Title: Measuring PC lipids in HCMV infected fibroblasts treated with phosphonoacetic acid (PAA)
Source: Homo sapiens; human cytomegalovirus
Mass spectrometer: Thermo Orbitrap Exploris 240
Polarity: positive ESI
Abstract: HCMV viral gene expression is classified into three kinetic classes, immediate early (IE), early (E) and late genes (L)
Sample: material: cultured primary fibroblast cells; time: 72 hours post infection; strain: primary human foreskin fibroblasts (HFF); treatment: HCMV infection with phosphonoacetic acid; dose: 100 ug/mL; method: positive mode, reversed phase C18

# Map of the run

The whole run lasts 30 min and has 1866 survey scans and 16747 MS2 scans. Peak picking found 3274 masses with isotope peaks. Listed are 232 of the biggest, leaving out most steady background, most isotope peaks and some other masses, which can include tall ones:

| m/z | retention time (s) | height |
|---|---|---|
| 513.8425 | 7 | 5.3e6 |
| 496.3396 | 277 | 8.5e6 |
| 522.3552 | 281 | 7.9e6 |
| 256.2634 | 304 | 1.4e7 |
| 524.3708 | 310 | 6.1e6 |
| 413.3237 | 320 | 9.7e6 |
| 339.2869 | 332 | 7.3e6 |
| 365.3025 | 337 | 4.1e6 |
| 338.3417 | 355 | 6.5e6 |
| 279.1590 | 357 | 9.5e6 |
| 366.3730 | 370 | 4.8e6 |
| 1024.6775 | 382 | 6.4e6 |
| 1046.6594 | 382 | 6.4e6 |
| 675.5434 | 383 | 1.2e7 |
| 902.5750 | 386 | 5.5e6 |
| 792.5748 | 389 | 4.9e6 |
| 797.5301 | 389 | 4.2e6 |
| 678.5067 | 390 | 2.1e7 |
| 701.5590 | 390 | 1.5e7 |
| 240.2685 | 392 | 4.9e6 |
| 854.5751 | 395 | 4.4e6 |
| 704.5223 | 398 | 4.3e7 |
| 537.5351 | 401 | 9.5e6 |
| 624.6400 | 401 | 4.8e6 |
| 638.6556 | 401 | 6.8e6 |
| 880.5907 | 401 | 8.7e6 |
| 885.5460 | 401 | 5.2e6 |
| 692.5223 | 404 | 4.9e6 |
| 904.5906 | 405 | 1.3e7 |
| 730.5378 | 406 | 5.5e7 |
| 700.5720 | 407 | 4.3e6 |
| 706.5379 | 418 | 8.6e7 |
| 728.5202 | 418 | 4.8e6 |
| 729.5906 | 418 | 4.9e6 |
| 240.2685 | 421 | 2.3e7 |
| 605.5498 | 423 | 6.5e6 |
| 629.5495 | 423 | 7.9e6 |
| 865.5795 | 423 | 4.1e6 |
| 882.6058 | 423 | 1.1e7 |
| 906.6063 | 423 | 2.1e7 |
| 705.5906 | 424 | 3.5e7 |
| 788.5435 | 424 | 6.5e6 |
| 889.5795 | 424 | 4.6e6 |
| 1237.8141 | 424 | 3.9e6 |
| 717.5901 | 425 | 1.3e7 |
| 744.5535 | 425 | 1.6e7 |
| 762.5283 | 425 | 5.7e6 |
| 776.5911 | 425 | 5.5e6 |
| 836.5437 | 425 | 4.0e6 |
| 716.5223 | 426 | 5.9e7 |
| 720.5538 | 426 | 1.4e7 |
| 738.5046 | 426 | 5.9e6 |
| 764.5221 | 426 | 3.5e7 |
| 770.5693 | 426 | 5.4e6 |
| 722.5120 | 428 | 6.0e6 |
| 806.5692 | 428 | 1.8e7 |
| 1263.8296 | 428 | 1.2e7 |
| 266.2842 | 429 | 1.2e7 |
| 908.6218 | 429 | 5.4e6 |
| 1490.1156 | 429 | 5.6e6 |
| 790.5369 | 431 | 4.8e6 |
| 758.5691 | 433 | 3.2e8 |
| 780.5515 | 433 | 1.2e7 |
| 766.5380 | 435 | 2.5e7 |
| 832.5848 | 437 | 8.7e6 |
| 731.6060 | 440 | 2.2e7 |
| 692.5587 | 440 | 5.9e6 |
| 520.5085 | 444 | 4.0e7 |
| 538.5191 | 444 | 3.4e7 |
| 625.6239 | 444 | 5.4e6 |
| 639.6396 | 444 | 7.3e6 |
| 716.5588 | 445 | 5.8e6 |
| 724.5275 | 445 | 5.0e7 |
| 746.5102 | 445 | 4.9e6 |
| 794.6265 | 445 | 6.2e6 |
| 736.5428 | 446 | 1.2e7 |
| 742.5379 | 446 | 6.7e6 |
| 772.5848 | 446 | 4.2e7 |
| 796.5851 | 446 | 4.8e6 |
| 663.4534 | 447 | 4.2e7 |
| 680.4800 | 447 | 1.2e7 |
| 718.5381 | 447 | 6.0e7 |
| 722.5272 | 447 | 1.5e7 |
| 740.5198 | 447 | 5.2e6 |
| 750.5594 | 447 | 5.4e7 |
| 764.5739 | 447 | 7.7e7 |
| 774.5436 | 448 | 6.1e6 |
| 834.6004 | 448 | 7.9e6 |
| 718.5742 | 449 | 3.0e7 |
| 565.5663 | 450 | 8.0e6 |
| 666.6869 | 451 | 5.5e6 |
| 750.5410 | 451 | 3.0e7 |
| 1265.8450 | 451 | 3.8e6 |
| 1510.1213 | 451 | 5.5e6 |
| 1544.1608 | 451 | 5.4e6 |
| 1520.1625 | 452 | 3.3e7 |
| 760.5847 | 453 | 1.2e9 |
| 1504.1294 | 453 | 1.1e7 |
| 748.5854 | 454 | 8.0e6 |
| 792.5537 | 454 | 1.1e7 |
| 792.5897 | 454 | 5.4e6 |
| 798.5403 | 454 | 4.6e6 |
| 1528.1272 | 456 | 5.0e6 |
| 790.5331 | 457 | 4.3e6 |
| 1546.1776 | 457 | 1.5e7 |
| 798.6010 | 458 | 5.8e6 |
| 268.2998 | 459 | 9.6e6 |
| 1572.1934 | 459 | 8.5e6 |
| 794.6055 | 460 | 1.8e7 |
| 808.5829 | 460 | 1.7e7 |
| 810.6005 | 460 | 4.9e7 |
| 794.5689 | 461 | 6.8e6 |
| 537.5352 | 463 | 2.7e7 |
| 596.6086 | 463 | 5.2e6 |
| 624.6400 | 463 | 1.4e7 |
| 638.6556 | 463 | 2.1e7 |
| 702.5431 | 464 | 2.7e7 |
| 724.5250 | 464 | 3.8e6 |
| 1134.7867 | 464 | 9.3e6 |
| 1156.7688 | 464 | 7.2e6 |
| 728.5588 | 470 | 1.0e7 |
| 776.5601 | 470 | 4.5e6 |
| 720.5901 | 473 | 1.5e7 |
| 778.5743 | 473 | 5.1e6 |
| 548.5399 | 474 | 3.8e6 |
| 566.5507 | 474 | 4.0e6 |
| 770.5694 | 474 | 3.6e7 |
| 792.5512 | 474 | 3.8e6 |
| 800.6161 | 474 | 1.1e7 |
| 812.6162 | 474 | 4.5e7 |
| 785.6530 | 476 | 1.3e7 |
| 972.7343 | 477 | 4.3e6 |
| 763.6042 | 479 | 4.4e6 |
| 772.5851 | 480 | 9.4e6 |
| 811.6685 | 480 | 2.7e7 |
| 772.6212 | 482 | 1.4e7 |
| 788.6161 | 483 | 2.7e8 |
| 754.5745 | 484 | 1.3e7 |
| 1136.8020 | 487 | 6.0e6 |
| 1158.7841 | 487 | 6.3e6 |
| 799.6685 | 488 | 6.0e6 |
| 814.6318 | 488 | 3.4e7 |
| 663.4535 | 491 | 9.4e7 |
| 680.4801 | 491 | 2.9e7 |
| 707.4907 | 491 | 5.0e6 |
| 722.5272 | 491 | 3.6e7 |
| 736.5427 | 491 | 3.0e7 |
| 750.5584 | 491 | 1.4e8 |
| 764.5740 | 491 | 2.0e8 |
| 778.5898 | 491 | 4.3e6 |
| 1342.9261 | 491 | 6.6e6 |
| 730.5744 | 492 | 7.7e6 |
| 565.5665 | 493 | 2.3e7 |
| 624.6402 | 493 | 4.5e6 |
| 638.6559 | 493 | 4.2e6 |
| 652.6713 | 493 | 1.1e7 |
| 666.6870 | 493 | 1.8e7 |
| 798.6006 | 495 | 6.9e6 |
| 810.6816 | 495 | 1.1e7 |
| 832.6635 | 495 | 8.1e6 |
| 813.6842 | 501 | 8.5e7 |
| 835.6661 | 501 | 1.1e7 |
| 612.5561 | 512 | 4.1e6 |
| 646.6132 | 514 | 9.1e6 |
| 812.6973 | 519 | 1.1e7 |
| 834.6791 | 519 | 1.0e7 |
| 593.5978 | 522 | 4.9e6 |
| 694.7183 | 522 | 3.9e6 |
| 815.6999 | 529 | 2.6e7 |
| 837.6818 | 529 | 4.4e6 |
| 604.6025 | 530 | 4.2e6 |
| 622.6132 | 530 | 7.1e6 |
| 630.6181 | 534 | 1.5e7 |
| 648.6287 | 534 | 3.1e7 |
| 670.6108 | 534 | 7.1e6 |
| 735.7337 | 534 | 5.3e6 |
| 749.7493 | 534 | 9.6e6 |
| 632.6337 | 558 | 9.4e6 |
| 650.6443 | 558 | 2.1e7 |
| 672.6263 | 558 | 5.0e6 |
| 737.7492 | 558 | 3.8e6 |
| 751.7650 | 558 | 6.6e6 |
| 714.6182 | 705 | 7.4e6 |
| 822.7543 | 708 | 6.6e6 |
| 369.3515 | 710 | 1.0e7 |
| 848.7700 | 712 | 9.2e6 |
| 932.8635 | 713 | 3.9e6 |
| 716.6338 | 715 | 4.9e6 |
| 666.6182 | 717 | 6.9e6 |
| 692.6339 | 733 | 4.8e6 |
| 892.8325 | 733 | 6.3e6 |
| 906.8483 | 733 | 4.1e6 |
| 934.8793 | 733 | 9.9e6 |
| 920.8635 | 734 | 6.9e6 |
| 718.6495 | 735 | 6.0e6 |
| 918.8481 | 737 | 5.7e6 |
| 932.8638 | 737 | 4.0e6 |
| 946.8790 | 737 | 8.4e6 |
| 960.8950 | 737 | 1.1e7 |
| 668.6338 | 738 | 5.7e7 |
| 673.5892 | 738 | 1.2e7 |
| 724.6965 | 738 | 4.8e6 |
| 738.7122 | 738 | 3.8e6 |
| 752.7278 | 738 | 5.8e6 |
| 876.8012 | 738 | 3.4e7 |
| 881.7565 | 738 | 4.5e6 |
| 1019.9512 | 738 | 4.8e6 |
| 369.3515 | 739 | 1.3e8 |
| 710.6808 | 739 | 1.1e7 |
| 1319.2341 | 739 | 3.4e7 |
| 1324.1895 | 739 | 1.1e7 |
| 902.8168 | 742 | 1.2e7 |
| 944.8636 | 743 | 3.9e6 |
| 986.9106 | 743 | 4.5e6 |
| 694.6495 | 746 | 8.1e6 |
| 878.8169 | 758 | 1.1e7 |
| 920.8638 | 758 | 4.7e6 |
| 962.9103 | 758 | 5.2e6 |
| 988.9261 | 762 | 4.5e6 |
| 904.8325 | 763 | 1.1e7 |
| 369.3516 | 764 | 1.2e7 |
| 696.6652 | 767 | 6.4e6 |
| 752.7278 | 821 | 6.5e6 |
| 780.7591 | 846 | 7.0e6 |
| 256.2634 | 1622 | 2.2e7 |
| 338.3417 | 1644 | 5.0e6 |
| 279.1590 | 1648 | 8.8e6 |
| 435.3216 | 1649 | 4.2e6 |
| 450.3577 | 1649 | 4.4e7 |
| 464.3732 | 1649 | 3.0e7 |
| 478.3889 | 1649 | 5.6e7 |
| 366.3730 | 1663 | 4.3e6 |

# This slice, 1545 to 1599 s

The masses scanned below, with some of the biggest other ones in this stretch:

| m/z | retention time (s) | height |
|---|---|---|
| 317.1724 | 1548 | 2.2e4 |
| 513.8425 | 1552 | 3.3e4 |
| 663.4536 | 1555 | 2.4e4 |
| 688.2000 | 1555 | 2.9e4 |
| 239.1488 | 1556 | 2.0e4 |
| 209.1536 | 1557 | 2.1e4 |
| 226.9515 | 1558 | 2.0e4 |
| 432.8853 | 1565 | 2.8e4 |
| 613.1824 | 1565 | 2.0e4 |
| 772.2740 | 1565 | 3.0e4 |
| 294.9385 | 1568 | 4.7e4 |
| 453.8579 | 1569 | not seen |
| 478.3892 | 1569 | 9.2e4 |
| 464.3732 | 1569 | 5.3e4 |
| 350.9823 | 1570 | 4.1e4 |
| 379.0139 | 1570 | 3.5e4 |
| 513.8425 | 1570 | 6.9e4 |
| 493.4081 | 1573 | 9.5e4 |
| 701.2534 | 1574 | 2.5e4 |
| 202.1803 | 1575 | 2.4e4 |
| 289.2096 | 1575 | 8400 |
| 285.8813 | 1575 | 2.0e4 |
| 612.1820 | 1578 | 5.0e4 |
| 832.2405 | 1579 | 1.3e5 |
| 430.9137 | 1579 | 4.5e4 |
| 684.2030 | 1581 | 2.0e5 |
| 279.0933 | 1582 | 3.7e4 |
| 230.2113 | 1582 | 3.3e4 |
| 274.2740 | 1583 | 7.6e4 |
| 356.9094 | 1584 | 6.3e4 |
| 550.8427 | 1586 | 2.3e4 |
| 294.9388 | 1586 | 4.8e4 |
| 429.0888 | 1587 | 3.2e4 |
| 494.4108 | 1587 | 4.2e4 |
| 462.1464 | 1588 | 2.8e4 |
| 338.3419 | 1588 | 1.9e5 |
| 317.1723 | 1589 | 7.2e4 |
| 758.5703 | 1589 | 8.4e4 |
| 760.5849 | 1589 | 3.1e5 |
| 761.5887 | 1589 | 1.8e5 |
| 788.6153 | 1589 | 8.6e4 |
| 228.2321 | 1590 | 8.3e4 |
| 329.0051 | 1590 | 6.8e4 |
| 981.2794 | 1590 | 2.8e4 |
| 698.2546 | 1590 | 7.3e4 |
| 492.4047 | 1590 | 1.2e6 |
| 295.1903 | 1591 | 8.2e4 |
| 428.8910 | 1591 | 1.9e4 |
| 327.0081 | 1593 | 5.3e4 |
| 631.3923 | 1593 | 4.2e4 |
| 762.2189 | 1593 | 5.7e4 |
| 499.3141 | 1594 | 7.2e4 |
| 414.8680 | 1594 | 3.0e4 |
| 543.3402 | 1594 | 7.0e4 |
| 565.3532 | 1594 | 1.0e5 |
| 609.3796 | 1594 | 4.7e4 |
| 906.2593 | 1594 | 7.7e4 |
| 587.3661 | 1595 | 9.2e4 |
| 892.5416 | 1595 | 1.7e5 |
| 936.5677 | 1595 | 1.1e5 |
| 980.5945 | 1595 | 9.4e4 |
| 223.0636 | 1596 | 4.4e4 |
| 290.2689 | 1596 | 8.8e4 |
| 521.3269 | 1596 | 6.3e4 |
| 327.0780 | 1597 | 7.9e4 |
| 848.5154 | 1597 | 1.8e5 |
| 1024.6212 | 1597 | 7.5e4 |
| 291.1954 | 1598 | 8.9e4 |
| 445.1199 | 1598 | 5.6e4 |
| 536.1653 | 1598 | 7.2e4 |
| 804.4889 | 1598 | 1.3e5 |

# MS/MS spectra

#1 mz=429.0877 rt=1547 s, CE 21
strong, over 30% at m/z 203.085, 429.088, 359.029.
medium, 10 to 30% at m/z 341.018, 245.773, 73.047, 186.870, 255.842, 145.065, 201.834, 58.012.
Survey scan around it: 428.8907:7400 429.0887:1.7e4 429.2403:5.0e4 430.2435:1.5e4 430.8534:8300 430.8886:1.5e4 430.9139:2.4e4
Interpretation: Likely siloxane background ion. The spectrum may be mixed.

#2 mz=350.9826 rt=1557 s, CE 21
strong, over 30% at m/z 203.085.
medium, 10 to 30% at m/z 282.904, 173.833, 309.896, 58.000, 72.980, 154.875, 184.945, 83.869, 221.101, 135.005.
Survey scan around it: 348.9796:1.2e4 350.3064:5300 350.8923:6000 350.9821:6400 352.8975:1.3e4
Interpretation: Likely inorganic or metal-containing ion. This scan alone may not settle the call. The spectrum may be mixed.

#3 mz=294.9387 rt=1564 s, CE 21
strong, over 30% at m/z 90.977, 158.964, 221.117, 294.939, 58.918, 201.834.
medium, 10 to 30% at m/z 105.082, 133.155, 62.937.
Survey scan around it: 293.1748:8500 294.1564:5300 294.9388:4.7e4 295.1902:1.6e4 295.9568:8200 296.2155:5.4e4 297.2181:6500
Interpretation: Likely salt cluster ion.

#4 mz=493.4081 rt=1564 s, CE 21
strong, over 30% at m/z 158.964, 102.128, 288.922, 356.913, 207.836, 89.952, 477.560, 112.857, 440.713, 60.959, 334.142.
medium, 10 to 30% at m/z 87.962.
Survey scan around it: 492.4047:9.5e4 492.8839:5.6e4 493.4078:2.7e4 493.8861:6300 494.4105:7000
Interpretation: Best ion formula, uncertain: C30H54NO4+. The selected precursor is its M+1 isotope peak. The spectrum may be mixed.

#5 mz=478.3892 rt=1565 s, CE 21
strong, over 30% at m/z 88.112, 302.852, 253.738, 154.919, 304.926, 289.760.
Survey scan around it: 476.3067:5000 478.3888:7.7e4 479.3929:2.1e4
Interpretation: Best ion formula, uncertain: C29H52NO4+. Some main peaks are unassigned, so the spectrum may be mixed.

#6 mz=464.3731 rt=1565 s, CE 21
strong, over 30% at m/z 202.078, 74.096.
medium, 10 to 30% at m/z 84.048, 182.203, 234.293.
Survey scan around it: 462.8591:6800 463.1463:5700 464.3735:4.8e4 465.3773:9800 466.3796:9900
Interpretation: Best ion formula, uncertain: C28H50NO4+.

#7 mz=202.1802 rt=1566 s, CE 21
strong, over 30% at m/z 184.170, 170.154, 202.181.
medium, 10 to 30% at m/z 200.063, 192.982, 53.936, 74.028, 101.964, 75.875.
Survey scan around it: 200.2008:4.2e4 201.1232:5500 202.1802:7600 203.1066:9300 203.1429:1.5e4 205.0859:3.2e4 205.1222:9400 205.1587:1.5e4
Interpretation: Ion C11H24NO2+, likely [M+H]+ of C11H23NO2; structure open. This scan alone may not settle the call.
Structure candidates for C11H23NO2 [M+H]+, most likely first: 0.20 11-aminoundecanoicacid, NCCCCCCCCCCC(=O)O; 0.80 none of these

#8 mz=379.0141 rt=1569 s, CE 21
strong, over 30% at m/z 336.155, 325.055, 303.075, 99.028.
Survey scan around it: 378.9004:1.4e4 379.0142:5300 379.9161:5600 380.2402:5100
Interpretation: Likely inorganic or metal-containing ion. This scan alone may not settle the call. The spectrum may be mixed.

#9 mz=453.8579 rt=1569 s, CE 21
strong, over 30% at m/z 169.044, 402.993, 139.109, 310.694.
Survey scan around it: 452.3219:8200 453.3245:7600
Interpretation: Likely inorganic or metal-containing ion. This scan alone may not settle the call.

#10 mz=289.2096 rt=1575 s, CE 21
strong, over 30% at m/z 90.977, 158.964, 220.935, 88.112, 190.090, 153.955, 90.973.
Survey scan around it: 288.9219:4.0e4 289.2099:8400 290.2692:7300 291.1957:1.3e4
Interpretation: Likely inorganic or metal-containing ion. This scan alone may not settle the call. The spectrum may be mixed.

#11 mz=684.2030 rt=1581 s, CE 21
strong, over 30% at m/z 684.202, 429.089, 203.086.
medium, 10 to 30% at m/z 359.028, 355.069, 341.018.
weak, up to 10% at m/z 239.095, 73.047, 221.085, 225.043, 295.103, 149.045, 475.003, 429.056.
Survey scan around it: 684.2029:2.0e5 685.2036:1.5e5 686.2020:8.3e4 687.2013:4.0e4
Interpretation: Likely siloxane background ion.

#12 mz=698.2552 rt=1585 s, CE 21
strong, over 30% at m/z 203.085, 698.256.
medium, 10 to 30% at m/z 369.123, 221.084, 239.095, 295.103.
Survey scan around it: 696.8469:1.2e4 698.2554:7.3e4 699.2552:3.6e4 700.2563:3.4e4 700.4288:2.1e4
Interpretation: Likely siloxane background ion. This scan alone may not settle the call.

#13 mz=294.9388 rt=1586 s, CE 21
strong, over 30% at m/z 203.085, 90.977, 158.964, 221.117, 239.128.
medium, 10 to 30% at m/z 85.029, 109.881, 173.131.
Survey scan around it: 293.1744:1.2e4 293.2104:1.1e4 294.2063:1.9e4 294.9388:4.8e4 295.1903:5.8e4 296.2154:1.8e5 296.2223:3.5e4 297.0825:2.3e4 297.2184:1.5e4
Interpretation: Likely salt cluster ion. The spectrum may be mixed.

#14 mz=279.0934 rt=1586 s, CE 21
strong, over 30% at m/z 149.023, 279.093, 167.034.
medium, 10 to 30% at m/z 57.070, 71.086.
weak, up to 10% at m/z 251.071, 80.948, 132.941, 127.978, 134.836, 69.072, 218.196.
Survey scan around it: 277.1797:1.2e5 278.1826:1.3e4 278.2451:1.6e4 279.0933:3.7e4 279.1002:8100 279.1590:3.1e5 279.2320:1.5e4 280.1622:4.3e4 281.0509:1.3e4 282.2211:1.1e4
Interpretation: Best ion formula, uncertain: C18H16OP+. The call may need more than this one scan. Some main peaks are unassigned, so the spectrum may be mixed. The spectrum may be mixed.

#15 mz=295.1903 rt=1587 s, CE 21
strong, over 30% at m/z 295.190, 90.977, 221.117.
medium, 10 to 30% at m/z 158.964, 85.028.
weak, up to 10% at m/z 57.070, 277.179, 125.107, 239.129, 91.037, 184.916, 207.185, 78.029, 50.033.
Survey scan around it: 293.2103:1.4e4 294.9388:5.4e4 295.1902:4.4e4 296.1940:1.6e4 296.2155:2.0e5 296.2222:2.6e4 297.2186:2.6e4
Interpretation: Ion C17H27O4+, likely [M+H]+ of C17H26O4; structure open. The spectrum may be mixed.

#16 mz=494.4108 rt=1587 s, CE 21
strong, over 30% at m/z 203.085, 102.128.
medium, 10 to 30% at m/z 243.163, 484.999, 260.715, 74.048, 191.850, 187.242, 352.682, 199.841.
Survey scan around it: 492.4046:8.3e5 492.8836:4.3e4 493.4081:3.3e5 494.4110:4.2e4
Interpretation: Candidate ion formulas, none certain: C32H52N3O+, score 0.09.

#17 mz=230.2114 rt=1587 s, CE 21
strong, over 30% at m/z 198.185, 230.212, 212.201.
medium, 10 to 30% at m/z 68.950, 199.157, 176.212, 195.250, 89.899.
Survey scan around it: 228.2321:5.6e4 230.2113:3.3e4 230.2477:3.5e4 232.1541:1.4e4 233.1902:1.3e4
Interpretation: Ion C13H28NO2+, likely [M+H]+ of C13H27NO2; structure open. The spectrum may be mixed.

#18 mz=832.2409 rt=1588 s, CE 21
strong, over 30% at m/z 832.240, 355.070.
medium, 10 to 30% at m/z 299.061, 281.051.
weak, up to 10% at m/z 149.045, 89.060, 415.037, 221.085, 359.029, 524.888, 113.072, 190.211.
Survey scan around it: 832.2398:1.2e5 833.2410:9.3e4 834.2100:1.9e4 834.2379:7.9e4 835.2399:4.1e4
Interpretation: No confident match or formula.

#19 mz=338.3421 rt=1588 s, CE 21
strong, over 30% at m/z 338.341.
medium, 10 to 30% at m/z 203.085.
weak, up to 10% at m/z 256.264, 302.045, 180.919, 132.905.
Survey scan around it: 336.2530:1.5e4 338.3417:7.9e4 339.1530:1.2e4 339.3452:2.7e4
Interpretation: The ion is C22H44NO+. This scan alone may not settle the call.

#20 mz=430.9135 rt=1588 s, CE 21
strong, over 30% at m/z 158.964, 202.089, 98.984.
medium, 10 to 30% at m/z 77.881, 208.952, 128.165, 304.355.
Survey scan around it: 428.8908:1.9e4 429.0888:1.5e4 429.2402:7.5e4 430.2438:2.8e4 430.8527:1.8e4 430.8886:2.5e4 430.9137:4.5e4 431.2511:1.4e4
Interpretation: Likely salt cluster ion. This scan alone may not settle the call. The spectrum may be mixed.

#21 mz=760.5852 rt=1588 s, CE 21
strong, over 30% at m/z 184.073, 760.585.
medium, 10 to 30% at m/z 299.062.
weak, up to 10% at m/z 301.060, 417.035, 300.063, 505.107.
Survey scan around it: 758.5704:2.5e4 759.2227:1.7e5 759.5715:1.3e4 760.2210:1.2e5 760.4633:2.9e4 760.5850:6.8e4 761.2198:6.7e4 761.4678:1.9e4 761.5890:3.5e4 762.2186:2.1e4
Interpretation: Ion C42H83NO8P+, likely [M+H]+ of C42H82NO8P; structure open. Class: Glycerophospholipids.

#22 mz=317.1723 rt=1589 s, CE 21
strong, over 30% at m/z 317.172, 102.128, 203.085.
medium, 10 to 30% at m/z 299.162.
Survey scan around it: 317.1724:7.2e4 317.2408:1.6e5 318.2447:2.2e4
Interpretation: Elutes with scan 15, and together they fit one molecule, C17H26O4, as [M+H]+ there and [M+Na]+ here. That would make the ion C17H26NaO4+.

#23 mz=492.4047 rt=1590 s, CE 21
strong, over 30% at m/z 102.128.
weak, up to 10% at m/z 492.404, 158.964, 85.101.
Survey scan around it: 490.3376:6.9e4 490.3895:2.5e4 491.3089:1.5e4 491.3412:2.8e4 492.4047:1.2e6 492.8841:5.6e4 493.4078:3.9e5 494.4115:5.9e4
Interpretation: Fragments: 102.128 C6H16N+, 85.101 C6H13+. [M+H]+ of C30H53NO4; a weak lead is CCCCCCNC(=O)CCC(C)C1CCC2C3C(O)CC4CC(O)CCC4(C)C3CC(O)C12C or something close to it.
Structure candidates for C30H53NO4 [M+H]+, most likely first: 0.24 CCCCCCNC(=O)CCC(C)C1CCC2C3C(O)CC4CC(O)CCC4(C)C3CC(O)C12C; 0.04 CCCCCCNC(=O)CCC(C)C1CCC2C3C(O)C(O)C4CC(O)CCC4(C)C3CCC12C (in silico); 0.72 none of these

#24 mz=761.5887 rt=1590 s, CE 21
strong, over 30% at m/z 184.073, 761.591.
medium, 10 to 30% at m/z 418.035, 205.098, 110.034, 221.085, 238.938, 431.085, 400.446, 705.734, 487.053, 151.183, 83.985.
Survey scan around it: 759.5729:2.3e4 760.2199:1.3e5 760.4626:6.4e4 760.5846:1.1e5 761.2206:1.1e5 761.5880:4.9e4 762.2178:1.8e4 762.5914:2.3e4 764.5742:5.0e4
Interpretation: The ion is C42H83NO8P+. The selected precursor is its M+1 isotope peak. The spectrum may be mixed.

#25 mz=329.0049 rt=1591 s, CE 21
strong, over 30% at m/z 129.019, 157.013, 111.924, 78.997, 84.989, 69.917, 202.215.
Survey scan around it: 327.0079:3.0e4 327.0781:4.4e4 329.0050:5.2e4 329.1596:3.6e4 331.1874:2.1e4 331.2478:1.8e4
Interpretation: Best ion formula, uncertain: C9H19Cl3O4P+. The selected precursor is its M+2 isotope peak.

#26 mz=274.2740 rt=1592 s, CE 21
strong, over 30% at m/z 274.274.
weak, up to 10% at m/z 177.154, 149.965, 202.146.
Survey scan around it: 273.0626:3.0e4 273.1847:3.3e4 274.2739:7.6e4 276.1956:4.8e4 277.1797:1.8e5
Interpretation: Best ion formula, uncertain: C16H36NO2+.

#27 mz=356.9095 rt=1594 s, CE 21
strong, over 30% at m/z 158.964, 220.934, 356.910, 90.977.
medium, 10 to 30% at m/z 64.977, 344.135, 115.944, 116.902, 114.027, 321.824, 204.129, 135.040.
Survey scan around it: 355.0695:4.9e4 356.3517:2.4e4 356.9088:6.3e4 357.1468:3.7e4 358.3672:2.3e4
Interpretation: Likely inorganic or metal-containing ion.

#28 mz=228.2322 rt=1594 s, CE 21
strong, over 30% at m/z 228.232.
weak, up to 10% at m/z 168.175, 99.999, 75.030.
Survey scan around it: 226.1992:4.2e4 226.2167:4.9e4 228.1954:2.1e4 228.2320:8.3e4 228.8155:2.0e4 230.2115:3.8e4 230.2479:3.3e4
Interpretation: Best ion formula, uncertain: C14H30NO+.

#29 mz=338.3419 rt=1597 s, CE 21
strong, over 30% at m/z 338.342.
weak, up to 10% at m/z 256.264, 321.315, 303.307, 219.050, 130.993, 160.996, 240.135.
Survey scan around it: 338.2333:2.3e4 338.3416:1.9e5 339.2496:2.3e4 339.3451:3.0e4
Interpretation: Fragments: 321.315 C22H41O+, 256.264 C16H34NO+. Best ion formula, uncertain: C22H44NO+.

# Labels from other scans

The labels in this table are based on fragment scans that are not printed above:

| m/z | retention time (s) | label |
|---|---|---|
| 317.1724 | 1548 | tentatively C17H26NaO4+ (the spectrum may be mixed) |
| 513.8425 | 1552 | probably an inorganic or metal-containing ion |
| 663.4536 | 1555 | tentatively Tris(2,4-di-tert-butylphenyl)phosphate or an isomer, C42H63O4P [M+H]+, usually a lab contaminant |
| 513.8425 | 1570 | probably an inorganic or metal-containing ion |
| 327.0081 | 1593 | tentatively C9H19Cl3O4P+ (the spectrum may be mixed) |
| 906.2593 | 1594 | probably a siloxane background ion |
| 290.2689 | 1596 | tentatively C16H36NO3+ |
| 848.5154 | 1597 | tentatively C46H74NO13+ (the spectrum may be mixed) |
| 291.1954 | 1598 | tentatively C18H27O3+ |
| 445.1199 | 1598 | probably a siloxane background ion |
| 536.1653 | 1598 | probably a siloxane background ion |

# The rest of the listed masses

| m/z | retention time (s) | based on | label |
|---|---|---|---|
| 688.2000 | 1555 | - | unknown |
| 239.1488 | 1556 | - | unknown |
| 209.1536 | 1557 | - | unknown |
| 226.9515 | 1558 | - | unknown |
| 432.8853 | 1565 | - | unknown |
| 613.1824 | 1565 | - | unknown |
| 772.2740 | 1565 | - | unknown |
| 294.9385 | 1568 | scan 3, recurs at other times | probably a salt cluster ion (perhaps background, or a peak's tail) |
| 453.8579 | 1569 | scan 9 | probably an inorganic or metal-containing ion (not in the survey scan, so doubtful) |
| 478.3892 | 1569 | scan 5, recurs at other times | tentatively C29H52NO4+ (the spectrum may be mixed) (perhaps background, or a peak's tail) |
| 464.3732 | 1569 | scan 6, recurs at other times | tentatively C28H50NO4+ (perhaps background, or a peak's tail) |
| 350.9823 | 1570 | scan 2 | probably an inorganic or metal-containing ion |
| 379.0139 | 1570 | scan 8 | probably an inorganic or metal-containing ion |
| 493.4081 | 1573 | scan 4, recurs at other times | perhaps an isotope peak of C30H54NO4+ (perhaps background, or a peak's tail) |
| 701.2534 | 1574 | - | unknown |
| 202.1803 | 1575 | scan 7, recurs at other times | probably C11H23NO2 [M+H]+ (perhaps background, or a peak's tail) |
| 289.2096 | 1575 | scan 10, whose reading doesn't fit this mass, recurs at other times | unknown (perhaps background, or a peak's tail) |
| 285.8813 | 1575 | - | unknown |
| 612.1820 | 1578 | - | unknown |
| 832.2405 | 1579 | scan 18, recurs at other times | unknown (perhaps background, or a peak's tail) |
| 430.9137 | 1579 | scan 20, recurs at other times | probably a salt cluster ion (perhaps background, or a peak's tail) |
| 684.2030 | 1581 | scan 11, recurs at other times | probably a siloxane background ion (perhaps background, or a peak's tail) |
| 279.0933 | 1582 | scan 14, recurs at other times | tentatively C18H16OP+ (the spectrum may be mixed) (perhaps background, or a peak's tail) |
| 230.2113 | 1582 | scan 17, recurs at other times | probably C13H27NO2 [M+H]+ (the spectrum may be mixed) (perhaps background, or a peak's tail) |
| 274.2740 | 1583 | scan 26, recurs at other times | tentatively C16H36NO2+ (perhaps background, or a peak's tail) |
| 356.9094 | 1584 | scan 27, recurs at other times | probably an inorganic or metal-containing ion (perhaps background, or a peak's tail) |
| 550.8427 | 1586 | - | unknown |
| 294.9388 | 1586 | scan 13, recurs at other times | probably a salt cluster ion (perhaps background, or a peak's tail) |
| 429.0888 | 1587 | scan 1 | probably a siloxane background ion |
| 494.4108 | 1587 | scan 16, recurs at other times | unknown (perhaps background, or a peak's tail) |
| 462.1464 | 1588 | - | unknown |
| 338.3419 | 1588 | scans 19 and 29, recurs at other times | probably C22H44NO+ (perhaps background, or a peak's tail) |
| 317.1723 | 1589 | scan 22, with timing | probably [M+Na]+ of the molecule that gives 295.1903 (C17H26O4) |
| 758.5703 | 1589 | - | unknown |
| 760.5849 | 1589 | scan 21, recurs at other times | probably C42H82NO8P [M+H]+ (perhaps background, or a peak's tail) |
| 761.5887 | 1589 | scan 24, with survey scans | probably an isotope peak of 760.5849 |
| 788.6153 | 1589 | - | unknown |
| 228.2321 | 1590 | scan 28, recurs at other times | tentatively C14H30NO+ (perhaps background, or a peak's tail) |
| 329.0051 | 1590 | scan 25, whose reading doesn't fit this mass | unknown |
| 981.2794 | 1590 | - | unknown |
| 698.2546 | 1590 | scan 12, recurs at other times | probably a siloxane background ion (perhaps background, or a peak's tail) |
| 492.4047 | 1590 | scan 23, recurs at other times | tentatively CCCCCCNC(=O)CCC(C)C1CCC2C3C(O)CC4CC(O)CCC4(C)C3CC(O)C12C or an isomer, C30H53NO4 [M+H]+ (perhaps background, or a peak's tail) |
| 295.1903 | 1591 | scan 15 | probably C17H26O4 [M+H]+ (the spectrum may be mixed) |
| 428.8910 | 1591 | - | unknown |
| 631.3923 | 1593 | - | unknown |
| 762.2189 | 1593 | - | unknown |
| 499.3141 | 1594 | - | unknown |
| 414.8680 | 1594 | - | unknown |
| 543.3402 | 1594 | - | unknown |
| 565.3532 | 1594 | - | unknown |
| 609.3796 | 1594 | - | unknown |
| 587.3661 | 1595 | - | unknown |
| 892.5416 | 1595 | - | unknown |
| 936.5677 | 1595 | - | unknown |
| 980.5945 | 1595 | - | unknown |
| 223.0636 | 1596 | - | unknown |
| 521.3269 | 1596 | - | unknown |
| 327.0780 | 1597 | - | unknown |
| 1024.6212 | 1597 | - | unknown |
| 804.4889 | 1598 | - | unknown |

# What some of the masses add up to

- At 1591 s, 2 masses probably come from one molecule, C17H26O4: 295.1903 [M+H]+ and 317.1723 [M+Na]+.